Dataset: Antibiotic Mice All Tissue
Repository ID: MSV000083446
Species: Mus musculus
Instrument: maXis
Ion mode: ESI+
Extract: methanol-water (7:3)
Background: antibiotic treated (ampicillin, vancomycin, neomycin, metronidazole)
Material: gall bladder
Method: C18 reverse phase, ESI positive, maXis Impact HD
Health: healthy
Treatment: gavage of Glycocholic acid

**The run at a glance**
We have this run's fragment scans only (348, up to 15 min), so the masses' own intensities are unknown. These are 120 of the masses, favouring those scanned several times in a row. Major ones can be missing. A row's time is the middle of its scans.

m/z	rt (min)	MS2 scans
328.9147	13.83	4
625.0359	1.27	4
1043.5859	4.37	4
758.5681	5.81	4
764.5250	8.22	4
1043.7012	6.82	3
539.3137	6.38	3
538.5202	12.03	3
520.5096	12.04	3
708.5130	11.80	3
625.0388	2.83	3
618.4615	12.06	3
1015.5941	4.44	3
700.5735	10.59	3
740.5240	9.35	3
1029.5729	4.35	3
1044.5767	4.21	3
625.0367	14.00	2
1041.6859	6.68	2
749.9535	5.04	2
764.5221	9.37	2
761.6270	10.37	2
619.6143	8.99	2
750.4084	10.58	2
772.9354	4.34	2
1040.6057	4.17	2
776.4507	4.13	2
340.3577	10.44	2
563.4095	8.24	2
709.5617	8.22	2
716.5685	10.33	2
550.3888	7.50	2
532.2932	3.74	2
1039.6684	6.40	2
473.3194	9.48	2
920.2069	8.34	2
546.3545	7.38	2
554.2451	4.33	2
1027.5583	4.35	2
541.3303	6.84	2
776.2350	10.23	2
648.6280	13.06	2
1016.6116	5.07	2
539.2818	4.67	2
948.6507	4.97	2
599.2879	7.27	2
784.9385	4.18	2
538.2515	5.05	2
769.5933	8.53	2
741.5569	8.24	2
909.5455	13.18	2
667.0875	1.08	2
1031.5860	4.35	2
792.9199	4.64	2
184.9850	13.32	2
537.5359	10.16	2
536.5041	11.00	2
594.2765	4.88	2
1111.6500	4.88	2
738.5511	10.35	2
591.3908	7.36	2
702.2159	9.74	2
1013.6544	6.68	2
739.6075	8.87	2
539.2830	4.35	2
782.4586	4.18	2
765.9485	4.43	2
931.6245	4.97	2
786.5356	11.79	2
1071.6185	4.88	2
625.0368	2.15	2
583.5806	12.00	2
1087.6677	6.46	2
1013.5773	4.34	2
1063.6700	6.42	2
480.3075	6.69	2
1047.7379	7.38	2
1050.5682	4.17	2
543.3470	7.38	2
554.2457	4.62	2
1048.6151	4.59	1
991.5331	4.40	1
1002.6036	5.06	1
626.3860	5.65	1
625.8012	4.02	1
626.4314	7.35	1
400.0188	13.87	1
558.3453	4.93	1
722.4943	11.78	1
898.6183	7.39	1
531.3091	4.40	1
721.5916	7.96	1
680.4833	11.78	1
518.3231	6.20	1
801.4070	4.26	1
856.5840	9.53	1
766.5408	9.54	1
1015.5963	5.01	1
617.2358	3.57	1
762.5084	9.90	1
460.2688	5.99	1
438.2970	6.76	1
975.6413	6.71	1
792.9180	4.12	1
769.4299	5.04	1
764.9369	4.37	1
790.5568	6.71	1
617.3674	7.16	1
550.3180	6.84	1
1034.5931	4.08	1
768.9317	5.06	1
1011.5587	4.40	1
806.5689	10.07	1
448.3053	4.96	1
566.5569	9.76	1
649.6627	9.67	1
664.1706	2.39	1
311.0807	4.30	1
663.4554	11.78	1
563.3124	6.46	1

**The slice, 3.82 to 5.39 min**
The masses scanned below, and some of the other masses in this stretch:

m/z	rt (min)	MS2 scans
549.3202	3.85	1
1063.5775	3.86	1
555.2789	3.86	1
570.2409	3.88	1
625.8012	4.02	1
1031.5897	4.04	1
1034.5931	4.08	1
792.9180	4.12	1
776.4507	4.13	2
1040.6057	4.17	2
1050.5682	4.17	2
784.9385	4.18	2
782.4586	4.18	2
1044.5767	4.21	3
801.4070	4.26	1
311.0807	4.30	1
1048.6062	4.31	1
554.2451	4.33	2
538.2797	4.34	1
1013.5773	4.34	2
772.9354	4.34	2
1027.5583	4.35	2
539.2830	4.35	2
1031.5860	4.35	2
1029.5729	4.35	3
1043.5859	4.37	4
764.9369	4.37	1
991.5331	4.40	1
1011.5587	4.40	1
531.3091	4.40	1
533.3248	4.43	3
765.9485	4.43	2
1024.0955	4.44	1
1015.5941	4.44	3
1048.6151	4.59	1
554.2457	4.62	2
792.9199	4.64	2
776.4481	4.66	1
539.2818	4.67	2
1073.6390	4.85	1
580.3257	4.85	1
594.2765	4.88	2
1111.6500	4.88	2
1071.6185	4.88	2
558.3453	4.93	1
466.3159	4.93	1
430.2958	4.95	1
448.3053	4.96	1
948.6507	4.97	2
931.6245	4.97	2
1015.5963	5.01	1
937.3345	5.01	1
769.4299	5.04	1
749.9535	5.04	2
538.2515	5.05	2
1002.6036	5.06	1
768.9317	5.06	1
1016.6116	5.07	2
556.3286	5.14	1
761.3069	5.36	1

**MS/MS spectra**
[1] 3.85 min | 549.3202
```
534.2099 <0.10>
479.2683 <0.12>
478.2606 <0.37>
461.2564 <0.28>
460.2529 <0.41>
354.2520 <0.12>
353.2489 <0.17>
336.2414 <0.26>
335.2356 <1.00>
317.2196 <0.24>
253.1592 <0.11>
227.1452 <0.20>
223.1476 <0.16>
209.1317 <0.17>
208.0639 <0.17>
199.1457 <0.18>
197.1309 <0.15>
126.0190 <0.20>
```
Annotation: Best ion formula, uncertain: C26H49N2O8S+. Another ion of the same compound would help confirm this.
Peak formulas, by exact mass:
m/z 126.0190 C5H4NO3+
m/z 197.1309 C15H17+
m/z 199.1457 C10H19N2O2+
m/z 208.0639 C7H14NO4S+
m/z 227.1452 C13H23OS+
m/z 460.2529 C26H38NO4S+
m/z 461.2564 C23H41O7S+ loss of C3H8N2O
m/z 478.2606 C26H40NO5S+
m/z 479.2683 C23H43O8S+ loss of C3H6N2

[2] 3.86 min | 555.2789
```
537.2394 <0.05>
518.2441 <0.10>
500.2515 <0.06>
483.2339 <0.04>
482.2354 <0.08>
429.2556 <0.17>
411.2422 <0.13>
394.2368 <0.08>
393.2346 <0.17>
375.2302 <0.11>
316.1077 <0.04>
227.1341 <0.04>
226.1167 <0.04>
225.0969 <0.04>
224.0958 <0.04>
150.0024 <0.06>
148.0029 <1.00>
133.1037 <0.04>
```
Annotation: Best ion formula, uncertain: C27H40N4NaO7+. Another ion of the same compound would help confirm this.
Peak formulas, by exact mass:
m/z 150.0024 C3H4NO6+

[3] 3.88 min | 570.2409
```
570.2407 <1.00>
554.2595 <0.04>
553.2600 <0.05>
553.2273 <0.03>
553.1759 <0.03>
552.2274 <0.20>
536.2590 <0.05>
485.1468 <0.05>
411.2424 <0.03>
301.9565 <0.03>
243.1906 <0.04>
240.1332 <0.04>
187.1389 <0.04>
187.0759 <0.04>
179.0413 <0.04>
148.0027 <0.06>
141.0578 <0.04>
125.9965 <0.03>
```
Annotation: Losses from the precursor: H2O to 552.2274. Candidate ion formulas, none certain: C30H37FN3O5S+, score 0.10. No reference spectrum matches.

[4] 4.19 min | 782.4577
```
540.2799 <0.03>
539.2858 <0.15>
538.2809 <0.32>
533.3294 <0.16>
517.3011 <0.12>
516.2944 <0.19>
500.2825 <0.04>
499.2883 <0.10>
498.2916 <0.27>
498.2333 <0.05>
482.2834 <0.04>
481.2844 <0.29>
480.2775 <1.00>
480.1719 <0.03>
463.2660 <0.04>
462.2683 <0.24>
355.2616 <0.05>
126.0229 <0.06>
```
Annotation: Best ion formula, uncertain: C41H68NO11S+. A better scan would help confirm this.
Peak formulas, by exact mass:
m/z 126.0229 C2H8NO3S+
m/z 355.2616 C24H35O2+
m/z 481.2844 C23H45O8S+
m/z 538.2809 C28H44NO7S+
Structure candidates for C41H67NO11S [M+H]+, most likely first:
CC(CCC(=O)NCCS(=O)(=O)O)C1CCC2C3C(OC4OC5OC6(C)CCC7C(C)CCC(C4C)C57OO6)CC4CC(O)CCC4(C)C3CC(O)C12C (9%)
CC(CCC(=O)NCCS(=O)(=O)O)C1CCC2C3C(O)CC4CC(OC5OC6OC7(C)CCC8C(C)CCC(C5C)C68OO7)CCC4(C)C3CC(O)C12C (9%)
CC(CCC(=O)NCCS(=O)(=O)O)C1CCC2C3C(O)C(O)C4CC(OC5OC6OC7(C)CCC8C(C)CCC(C5C)C68OO7)CCC4(C)C3CCC12C (7%)
something else (75%)

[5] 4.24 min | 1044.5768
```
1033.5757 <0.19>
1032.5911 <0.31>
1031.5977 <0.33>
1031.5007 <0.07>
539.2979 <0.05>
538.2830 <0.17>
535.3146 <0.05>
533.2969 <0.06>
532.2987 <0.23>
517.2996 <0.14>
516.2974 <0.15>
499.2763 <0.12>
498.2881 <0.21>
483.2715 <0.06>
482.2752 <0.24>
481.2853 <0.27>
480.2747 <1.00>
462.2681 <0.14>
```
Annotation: Ion C52H90N3O14S2+, likely [2M+NH4]+ of C26H43NO7S; structure open. Class: Steroids and steroid derivatives. Another ion of the same compound would help confirm this.

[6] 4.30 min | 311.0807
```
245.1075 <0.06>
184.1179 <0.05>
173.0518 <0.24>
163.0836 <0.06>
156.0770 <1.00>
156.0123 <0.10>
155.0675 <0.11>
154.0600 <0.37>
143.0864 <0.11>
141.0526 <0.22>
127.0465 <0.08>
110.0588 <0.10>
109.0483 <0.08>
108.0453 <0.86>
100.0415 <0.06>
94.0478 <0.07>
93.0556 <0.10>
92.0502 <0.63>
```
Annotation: Level 3: C12H14N4O4S | [M+H]+ | Sulfadimethoxine or isomer | c1(OC)cc(NS(=O)(=O)c2ccc(N)cc2)nc(OC)n1 Ambiguous: Sulfadoxine (COc1ncnc(NS(=O)(=O)c2ccc(N)cc2)c1OC) fits too.
Peak formulas, by exact mass:
m/z 92.0502 C6H6N+
m/z 108.0453 C6H6NO+
m/z 154.0600 C6H8N3O2+ loss of C6H7NO2S
m/z 156.0123 C6H6NO2S+ loss of C6H9N3O2
m/z 156.0770 C6H10N3O2+ loss of C6H5NO2S

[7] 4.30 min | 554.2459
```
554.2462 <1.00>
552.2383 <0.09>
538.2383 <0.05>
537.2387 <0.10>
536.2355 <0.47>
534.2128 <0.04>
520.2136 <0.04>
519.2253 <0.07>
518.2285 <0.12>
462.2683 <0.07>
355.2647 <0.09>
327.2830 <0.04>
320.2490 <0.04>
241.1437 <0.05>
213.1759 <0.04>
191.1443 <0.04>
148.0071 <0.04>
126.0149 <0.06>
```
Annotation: Losses from the precursor: H2O to 536.2355. Candidate ion formulas, none certain: C27H42NO7P2+, score 0.79. Top candidate: [M+H]+ of C27H41NO7P2. If C27H42NO7P2+: fragments: 536.2355 C27H40NO6P2+, 241.1437 C13H21O4+, 191.1443 C13H19O+. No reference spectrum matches.

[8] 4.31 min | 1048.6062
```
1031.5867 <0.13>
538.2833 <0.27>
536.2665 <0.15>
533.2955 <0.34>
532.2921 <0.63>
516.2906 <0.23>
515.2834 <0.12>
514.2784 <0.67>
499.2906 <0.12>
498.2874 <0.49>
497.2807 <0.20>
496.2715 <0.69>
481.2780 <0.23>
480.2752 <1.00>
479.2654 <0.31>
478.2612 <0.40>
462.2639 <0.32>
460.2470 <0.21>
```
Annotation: The ion is C52H94N3O14S2+. Another ion of the same compound would help confirm this.
Peak formulas, by exact mass:
m/z 1031.5867 C52H91N2O14S2+ loss of NH3

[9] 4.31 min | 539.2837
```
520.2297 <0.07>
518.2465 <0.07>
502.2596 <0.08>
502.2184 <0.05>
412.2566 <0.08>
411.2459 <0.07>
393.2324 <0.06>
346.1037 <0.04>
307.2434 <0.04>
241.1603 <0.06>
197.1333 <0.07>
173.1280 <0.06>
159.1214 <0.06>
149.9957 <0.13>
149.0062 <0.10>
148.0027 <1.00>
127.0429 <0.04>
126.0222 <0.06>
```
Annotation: Best ion formula, uncertain: C26H45NNaO7S+. What was isolated is the M+1 isotope of that ion.

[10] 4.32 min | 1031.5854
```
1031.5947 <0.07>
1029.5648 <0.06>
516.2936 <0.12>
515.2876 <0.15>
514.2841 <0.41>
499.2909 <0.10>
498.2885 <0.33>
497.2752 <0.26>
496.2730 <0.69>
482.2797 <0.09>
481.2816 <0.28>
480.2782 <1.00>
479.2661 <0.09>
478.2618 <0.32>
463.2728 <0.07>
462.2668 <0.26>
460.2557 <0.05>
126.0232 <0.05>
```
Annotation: The ion is C52H91N2O14S2+.
Peak formulas, by exact mass:
m/z 126.0232 C2H8NO3S+
m/z 1031.5947 precursor

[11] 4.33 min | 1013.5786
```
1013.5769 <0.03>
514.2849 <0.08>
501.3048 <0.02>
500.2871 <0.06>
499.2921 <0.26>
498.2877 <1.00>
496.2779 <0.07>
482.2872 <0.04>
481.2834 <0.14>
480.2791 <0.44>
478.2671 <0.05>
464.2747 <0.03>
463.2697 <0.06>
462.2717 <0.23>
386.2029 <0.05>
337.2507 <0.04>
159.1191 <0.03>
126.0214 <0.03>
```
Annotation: Best ion formula, uncertain: C52H89N2O13S2+. Another ion of the same compound would help confirm this.

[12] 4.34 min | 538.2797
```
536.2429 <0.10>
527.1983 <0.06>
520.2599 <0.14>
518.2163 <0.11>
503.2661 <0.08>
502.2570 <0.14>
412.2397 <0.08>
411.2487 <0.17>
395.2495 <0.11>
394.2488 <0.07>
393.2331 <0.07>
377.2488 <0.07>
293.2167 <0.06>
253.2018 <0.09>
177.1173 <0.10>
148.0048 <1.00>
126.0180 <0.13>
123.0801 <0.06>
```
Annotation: [M+Na]+ of C26H45NO7S; probably Taurocholic acid, CC(CCC(=O)NCCS(=O)(=O)O)C1CCC2C3C(O)CC4CC(O)CCC4(C)C3CC(O)C12C or a near isomer. Class: Steroids and steroid derivatives.
Peak formulas, by exact mass:
m/z 123.0801 C8H11O+
m/z 126.0180 C5H4NO3+
Structure candidates for C26H45NO7S [M+Na]+, most likely first:
Taurocholic acid, CC(CCC(=O)NCCS(=O)(=O)O)C1CCC2C3C(O)CC4CC(O)CCC4(C)C3CC(O)C12C (20%)
CC(CC(O)C(=O)NCCS(=O)(=O)O)C1CCC2C3C(O)CC4CC(O)CCC4(C)C3CCC12C (8%)
taurohyocholic acid, CC(CCC(=O)NCCS(=O)(=O)O)C1CCC2C3C(O)C(O)C4CC(O)CCC4(C)C3CCC12C (7%)
CC(CCC(=O)NCCS(=O)(=O)O)C1CCC2C3(O)CCC4CC(O)CCC4(C)C3CC(O)C12C (6%)
something else (59%)

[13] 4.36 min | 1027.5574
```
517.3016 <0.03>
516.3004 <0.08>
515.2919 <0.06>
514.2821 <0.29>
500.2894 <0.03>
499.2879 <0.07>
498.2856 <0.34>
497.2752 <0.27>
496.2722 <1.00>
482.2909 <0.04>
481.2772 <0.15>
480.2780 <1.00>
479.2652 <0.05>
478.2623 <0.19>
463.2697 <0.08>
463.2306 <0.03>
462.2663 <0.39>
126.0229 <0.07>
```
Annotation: Best ion formula, uncertain: C52H87N2O14S2+. Another ion of the same compound would help confirm this.
Peak formulas, by exact mass:
m/z 126.0229 C2H8NO3S+

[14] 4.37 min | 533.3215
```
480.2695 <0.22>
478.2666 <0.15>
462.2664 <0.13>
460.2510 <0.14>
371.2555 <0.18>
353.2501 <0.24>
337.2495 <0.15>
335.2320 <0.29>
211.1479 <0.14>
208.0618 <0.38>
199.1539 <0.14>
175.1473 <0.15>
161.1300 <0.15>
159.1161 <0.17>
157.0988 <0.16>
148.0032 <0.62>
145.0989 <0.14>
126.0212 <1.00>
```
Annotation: Ion C26H49N2O7S+, likely [M+NH4]+ of C26H45NO7S; structure open.
Peak formulas, by exact mass:
m/z 126.0212 C2H8NO3S+
m/z 159.1161 C12H15+
m/z 175.1473 C13H19+
m/z 211.1479 C16H19+
m/z 335.2320 C19H31N2O3+
m/z 462.2664 C26H40NO4S+
Structure candidates for C26H45NO7S [M+NH4]+, most likely first:
taurohyocholic acid, CC(CCC(=O)NCCS(=O)(=O)O)C1CCC2C3C(O)C(O)C4CC(O)CCC4(C)C3CCC12C (14%)
CC(CCC(=O)NCCS(=O)(=O)O)C1CCC2C3(O)CCC4CC(O)CCC4(C)C3CC(O)C12C (8%)
CC(CCC(=O)NCCS(=O)(=O)O)C1CCC2C3C(O)CC4CC(O)CCC4(C)C3(O)CCC12C (4%)
CC(CCC(=O)NCCS(=O)(=O)O)C1CCC2(O)C3C(O)CC4CC(O)CCC4(C)C3CCC12C (4%)
Taurocholic acid, CC(CCC(=O)NCCS(=O)(=O)O)C1CCC2C3C(O)CC4CC(O)CCC4(C)C3CC(O)C12C (3%)
something else (67%)

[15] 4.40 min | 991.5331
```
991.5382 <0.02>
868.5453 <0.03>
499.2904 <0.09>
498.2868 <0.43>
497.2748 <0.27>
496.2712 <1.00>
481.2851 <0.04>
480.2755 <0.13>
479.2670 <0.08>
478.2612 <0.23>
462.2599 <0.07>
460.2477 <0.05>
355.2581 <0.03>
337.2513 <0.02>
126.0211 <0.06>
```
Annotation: Best ion formula, uncertain: C52H83N2O12S2+. Another ion of the same compound would help confirm this.
Peak formulas, by exact mass:
m/z 126.0211 C2H8NO3S+
m/z 991.5382 precursor

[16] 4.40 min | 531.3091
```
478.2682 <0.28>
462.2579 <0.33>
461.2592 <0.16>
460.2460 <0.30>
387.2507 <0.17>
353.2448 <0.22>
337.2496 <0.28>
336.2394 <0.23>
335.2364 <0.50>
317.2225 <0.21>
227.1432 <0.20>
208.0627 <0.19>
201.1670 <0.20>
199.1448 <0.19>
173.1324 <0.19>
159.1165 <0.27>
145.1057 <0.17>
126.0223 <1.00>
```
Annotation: Best ion formula, uncertain: C26H47N2O7S+.
Peak formulas, by exact mass:
m/z 126.0223 C2H8NO3S+
m/z 145.1057 C8H17S+
m/z 159.1165 C12H15+
m/z 173.1324 C13H17+
m/z 199.1448 C10H19N2O2+
m/z 201.1670 C12H25S+
m/z 208.0627 C7H14NO4S+
m/z 227.1432 C16H19O+
Structure candidates for C26H43NO7S [M+NH4]+, most likely first:
CC(CCC(=O)NCCS(=O)(=O)O)C1CCC2C3C(=O)C(O)C4CC(O)CCC4(C)C3CCC12C (in silico) (14%)
something else (86%)

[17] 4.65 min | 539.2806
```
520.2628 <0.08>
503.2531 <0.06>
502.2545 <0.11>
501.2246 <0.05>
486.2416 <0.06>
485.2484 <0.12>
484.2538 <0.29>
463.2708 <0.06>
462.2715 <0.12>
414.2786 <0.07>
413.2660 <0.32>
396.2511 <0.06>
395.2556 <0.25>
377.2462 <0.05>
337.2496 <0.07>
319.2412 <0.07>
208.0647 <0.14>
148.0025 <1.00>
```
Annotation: Best ion formula, uncertain: C26H45NNaO7S+. What was isolated is the M+1 isotope of that ion.

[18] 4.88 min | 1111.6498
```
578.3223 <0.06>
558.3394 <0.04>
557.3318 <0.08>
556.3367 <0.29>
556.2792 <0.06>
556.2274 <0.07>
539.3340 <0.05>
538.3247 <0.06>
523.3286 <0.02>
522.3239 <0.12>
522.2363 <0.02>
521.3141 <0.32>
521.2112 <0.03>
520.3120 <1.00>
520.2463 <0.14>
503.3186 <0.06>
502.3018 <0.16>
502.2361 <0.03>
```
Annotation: The ion is C58H99N2O14S2+. Another ion of the same compound would help confirm this. Much of the strong signal is not assigned to this ion.

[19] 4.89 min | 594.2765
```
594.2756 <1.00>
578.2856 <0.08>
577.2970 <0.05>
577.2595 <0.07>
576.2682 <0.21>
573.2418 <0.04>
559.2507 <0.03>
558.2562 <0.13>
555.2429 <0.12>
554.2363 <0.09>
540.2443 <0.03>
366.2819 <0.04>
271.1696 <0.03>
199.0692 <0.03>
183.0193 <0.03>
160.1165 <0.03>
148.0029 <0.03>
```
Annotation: Losses from the precursor: H2O to 576.2682, 2 H2O to 558.2562, 3 H2O to 540.2443. No formula scored well. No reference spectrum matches.

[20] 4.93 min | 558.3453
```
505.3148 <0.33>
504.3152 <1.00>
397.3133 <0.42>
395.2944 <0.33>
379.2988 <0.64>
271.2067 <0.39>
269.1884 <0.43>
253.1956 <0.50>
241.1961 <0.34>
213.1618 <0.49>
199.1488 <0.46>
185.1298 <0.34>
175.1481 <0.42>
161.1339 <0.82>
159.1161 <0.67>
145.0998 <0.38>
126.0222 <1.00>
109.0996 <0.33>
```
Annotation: Ion C29H52NO7S+, likely [M+H]+ of C29H51NO7S; structure open. Class: Steroids and steroid derivatives.
Peak formulas, by exact mass:
m/z 109.0996 C8H13+
m/z 126.0222 C2H8NO3S+
m/z 145.0998 C11H13+
m/z 159.1161 C12H15+
m/z 175.1481 C13H19+
m/z 199.1488 C15H19+
m/z 213.1618 C16H21+
m/z 269.1884 C19H25O+
m/z 504.3152 C29H46NO4S+ loss of 3 H2O
m/z 505.3148 C26H49O7S+ loss of C3H3N
Structure candidates for C29H51NO7S [M+H]+, most likely first:
CC(CCCC(C)C1CCC2C3C(O)CC4CC(O)CC(O)C4(C)C3CCC12C)C(=O)NCCS(=O)(=O)O (8%)
CC(CCCC(C)C1CCC2C3C(O)CC4CC(O)CCC4(C)C3CC(O)C12C)C(=O)NCCS(=O)(=O)O (4%)
something else (88%)

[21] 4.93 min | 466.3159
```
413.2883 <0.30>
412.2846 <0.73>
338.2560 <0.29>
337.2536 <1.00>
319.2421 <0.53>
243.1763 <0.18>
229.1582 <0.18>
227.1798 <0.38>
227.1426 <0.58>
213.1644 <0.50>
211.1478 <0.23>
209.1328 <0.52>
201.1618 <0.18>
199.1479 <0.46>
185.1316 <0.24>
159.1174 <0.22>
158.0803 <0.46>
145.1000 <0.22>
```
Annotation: [M+H]+, C26H43NO6, CC(CCC(=O)NCC(=O)O)C1CCC2C3C(O)CC4CC(O)CCC4(C)C3CC(O)C12C, glycocholic acid [level 2].
Peak formulas, by exact mass:
m/z 145.1000 C11H13+
m/z 158.0803 C7H12NO3+ (piece *C(C)CCC(=O)NCC(=O)O)
m/z 159.1174 C12H15+
m/z 185.1316 C14H17+
m/z 199.1479 C15H19+
m/z 201.1618 C15H21+
m/z 209.1328 C16H17+
m/z 211.1478 C16H19+
m/z 213.1644 C16H21+
m/z 227.1426 C16H19O+
m/z 227.1798 C17H23+
m/z 229.1582 C16H21O+
m/z 243.1763 C17H23O+
m/z 319.2421 C24H31+
m/z 337.2536 C24H33O+
m/z 412.2846 C26H38NO3+ loss of 3 H2O

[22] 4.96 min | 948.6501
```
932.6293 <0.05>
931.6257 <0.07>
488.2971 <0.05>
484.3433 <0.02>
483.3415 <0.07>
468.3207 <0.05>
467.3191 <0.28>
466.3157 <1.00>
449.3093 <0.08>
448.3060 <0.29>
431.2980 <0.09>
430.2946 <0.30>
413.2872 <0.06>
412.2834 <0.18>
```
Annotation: Elutes with scan 21, and together they fit one molecule, C26H43NO6, as [M+H]+ there and [2M+NH4]+ here. So this ion is probably C52H90N3O12+.
Peak formulas, by exact mass:
m/z 448.3060 C26H42NO5+
m/z 483.3415 C26H47N2O6+
m/z 931.6257 C52H87N2O12+ loss of NH3

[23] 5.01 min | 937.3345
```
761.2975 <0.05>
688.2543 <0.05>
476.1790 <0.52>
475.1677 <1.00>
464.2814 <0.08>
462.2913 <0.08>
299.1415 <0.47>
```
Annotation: Best ion formula, uncertain: C45H53N4O18+.
Structure candidates for C45H52N4O18 [M+H]+, most likely first:
Bilirubin diglucuronide, C=CC1=C(C)C(=Cc2[nH]c(Cc3[nH]c(C=C4NC(=O)C(C)=C4C=C)c(C)c3CCC(=O)OC3OC(C(=O)O)C(O)C(O)C3O)c(CCC(=O)OC3OC(C(=O)O)C(O)C(O)C3O)c2C)NC1=O (22%)
something else (78%)

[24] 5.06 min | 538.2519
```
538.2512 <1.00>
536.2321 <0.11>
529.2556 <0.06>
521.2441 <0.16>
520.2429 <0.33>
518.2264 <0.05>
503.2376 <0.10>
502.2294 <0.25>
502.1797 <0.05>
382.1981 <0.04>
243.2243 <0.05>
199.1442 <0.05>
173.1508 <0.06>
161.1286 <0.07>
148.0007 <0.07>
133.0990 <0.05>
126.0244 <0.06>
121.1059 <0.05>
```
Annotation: Losses from the precursor: H2O to 520.2429, 2 H2O to 502.2294. Candidate ion formulas, none certain: C30H34F2N3O4+, score 0.17; C27H35F3N3O5+, score 0.11. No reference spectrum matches.

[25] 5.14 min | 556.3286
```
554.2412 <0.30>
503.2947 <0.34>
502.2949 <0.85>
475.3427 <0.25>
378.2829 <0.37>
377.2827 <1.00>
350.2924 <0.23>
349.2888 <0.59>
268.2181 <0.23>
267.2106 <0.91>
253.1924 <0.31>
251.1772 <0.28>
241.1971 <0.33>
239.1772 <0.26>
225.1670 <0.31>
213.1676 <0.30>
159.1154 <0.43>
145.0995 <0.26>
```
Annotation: Ion C29H50NO7S+, likely [M+H]+ of C29H49NO7S; structure open.
Peak formulas, by exact mass:
m/z 145.0995 C11H13+
m/z 159.1154 C12H15+
m/z 213.1676 C13H25S+
m/z 225.1670 C14H25S+
m/z 239.1772 C18H23+
m/z 251.1772 C19H23+
m/z 253.1924 C19H25+
m/z 267.2106 C20H27+
m/z 377.2827 C27H37O+
m/z 475.3427 C29H47O5+ loss of H3NO2S
Structure candidates for C29H49NO7S [M+H]+, most likely first:
CC(=CCCC(C)C1CCC2C3C(O)CC4CC(O)CCC4(C)C3CC(O)C12C)C(=O)NCCS(=O)(=O)O (in silico) (12%)
something else (88%)

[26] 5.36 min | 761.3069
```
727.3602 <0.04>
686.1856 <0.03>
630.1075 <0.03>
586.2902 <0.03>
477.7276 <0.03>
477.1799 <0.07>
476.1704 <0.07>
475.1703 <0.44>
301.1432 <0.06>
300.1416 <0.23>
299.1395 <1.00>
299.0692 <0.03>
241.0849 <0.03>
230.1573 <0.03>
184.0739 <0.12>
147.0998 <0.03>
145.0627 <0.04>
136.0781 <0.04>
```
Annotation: Tentatively Bilirubin glucuronide, C=CC1=C(C)C(=Cc2[nH]c(Cc3[nH]c(C=C4NC(=O)C(C)=C4C=C)c(C)c3CCC(=O)O)c(CCC(=O)OC3OC(C(=O)O)C(O)C(O)C3O)c2C)NC1=O or a related isomer (C39H44N4O12, [M+H]+).
Peak formulas, by exact mass:
m/z 299.1395 C17H19N2O3+
m/z 476.1704 C27H26NO7+
Structure candidates for C39H44N4O12 [M+H]+, most likely first:
Bilirubin glucuronide, C=CC1=C(C)C(=Cc2[nH]c(Cc3[nH]c(C=C4NC(=O)C(C)=C4C=C)c(C)c3CCC(=O)O)c(CCC(=O)OC3OC(C(=O)O)C(O)C(O)C3O)c2C)NC1=O (23%)
mono(glucosyluronic acid)bilirubin, C=CC1=C(C)C(=Cc2[nH]c(Cc3[nH]c(C=C4NC(=O)C(C)=C4C=C)c(C)c3CCC(=O)OC3OC(C(=O)O)C(O)C(O)C3O)c(CCC(=O)O)c2C)NC1=O (21%)
C=CC1=C(C)C(=Cc2[nH]c(Cc3[nH]c(C=C4NC(=O)C(C)=C4C=C)c(C)c3CCC(=O)O)c(CCC(=O)OC3C(O)C(O)OC(C(=O)O)C3O)c2C)NC1=O (3%)
C=CC1=C(C)C(=Cc2[nH]c(Cc3[nH]c(C=C4NC(=O)C(C)=C4C=C)c(C)c3CCC(=O)O)c(CCC(=O)OC3C(O)OC(C(=O)O)C(O)C3O)c2C)NC1=O (3%)
something else (50%)

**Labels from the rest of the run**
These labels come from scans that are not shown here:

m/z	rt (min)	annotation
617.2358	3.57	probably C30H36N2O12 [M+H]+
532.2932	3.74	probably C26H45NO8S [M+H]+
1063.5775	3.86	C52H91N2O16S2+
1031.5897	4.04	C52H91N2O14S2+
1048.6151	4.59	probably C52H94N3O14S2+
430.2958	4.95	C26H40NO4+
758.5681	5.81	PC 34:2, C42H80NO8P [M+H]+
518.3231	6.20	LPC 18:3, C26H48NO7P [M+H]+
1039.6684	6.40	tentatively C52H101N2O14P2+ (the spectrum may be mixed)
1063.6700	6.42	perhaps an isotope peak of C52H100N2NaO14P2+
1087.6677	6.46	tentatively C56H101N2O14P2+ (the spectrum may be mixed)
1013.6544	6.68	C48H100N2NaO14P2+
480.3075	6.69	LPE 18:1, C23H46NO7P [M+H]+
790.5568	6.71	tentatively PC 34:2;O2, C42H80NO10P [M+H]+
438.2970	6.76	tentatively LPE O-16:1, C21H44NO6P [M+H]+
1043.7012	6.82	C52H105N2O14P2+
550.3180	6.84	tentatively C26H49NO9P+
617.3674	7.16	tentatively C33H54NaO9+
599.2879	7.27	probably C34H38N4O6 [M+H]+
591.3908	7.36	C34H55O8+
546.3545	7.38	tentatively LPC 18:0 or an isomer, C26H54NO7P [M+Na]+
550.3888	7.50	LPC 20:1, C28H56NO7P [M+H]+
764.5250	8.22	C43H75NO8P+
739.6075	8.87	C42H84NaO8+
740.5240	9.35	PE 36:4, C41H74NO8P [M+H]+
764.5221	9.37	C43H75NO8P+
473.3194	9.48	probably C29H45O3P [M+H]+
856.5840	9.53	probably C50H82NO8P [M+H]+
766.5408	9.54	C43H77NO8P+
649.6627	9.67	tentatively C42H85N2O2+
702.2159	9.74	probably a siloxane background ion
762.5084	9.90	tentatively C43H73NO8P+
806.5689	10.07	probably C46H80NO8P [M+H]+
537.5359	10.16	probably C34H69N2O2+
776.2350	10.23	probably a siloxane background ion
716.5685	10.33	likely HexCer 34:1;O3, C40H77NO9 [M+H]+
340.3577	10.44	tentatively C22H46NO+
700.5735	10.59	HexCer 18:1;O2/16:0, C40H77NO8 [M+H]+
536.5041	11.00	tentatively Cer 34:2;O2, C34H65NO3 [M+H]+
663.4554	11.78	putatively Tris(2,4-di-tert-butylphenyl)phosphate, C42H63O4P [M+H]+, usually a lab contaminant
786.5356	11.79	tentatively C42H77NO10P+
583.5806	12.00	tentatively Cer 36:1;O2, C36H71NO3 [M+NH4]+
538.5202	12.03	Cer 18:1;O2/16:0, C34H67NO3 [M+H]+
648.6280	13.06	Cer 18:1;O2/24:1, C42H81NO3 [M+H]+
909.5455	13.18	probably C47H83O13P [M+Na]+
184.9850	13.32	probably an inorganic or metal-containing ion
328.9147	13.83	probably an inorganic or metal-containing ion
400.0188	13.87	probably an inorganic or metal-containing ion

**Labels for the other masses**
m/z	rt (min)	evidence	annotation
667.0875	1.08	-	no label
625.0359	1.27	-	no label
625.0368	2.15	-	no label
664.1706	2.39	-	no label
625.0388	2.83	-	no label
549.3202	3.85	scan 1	tentatively C26H49N2O8S+
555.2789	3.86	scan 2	tentatively C27H40N4NaO7+
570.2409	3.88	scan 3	no label
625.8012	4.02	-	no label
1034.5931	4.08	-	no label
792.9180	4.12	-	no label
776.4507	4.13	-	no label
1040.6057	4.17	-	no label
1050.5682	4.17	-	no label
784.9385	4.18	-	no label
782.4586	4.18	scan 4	tentatively C41H68NO11S+
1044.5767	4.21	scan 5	probably C26H43NO7S [2M+NH4]+
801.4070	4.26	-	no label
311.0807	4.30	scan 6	tentatively Sulfadimethoxine or an isomer, C12H14N4O4S [M+H]+, often an added standard
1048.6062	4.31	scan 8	probably C52H94N3O14S2+
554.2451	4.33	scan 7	no label
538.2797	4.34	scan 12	likely Taurocholic acid or an isomer, C26H45NO7S [M+Na]+
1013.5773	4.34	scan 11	tentatively C52H89N2O13S2+
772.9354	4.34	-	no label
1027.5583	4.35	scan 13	tentatively C52H87N2O14S2+
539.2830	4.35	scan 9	perhaps an isotope peak of C26H45NNaO7S+
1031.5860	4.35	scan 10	C52H91N2O14S2+
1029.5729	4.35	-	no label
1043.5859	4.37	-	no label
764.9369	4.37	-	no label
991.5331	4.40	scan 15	tentatively C52H83N2O12S2+
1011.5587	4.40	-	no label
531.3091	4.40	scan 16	tentatively C26H47N2O7S+
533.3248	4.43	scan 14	probably C26H45NO7S [M+NH4]+
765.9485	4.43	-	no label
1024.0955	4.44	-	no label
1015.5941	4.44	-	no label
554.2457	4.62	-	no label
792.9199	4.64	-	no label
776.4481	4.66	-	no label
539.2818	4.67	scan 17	perhaps an isotope peak of C26H45NNaO7S+
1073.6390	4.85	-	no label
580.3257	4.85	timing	probably [M+Na]+ of the molecule that gives 558.3453 (C29H51NO7S)
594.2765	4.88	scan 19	no label
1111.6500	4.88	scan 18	probably C58H99N2O14S2+ (the spectrum may be mixed)
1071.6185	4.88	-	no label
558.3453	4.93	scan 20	probably C29H51NO7S [M+H]+
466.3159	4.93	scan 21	putatively glycocholic acid, C26H43NO6 [M+H]+
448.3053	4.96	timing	probably [M+H-H2O]+ of the molecule that gives 466.3159 (putatively glycocholic acid)
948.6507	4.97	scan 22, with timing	probably [2M+NH4]+ of the molecule that gives 466.3159 (putatively glycocholic acid)
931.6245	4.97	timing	probably [2M+H]+ of the molecule that gives 466.3159 (putatively glycocholic acid)
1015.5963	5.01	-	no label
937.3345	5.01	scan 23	tentatively C45H53N4O18+
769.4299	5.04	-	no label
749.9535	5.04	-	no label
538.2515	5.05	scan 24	no label
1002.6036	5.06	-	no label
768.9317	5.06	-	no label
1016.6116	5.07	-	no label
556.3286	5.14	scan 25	probably C29H49NO7S [M+H]+
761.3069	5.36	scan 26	tentatively Bilirubin glucuronide or an isomer, C39H44N4O12 [M+H]+
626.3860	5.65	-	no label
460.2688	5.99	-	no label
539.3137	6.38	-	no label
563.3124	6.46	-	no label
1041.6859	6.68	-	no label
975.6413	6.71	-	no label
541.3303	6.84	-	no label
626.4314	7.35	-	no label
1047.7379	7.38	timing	probably [2M+H]+ of the molecule that gives 546.3545 (tentatively LPC 18:0 or an isomer)
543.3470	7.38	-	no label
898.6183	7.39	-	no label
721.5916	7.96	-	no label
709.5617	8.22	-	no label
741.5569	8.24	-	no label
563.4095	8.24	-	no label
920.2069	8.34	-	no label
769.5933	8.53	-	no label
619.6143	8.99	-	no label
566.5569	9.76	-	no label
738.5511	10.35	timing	probably [M+Na]+ of the molecule that gives 716.5685 (likely HexCer 34:1;O3)
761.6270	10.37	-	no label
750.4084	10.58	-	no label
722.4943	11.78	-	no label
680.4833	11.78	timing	probably [M+NH4]+ of the molecule that gives 663.4554 (putatively Tris(2,4-di-tert-butylphenyl)phosphate), usually a lab contaminant
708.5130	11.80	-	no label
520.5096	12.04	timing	probably [M+H-H2O]+ of the molecule that gives 538.5202 (Cer 18:1;O2/16:0)
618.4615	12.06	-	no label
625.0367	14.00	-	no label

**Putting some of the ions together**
- At 4.93 min, 2 masses probably come from one molecule, C29H51NO7S: 558.3453 [M+H]+ and 580.3257 [M+Na]+.
- At 4.93 min, 4 masses probably come from one molecule, putatively glycocholic acid (C26H43NO6): 466.3159 [M+H]+, 448.3053 [M+H-H2O]+, 931.6245 [2M+H]+ and 948.6507 [2M+NH4]+.
- At 7.38 min, 2 masses probably come from one molecule, tentatively LPC 18:0 or an isomer (C26H54NO7P): 546.3545 [M+Na]+ and 1047.7379 [2M+H]+.
- At 10.33 min, 2 masses probably come from one molecule, likely HexCer 34:1;O3 (C40H77NO9): 716.5685 [M+H]+ and 738.5511 [M+Na]+.
- At 11.78 min, 2 masses probably come from one molecule, putatively Tris(2,4-di-tert-butylphenyl)phosphate (C42H63O4P), usually a lab contaminant: 663.4554 [M+H]+ and 680.4833 [M+NH4]+.
- At 12.03 min, 2 masses probably come from one molecule, Cer 18:1;O2/16:0 (C34H67NO3): 538.5202 [M+H]+ and 520.5096 [M+H-H2O]+.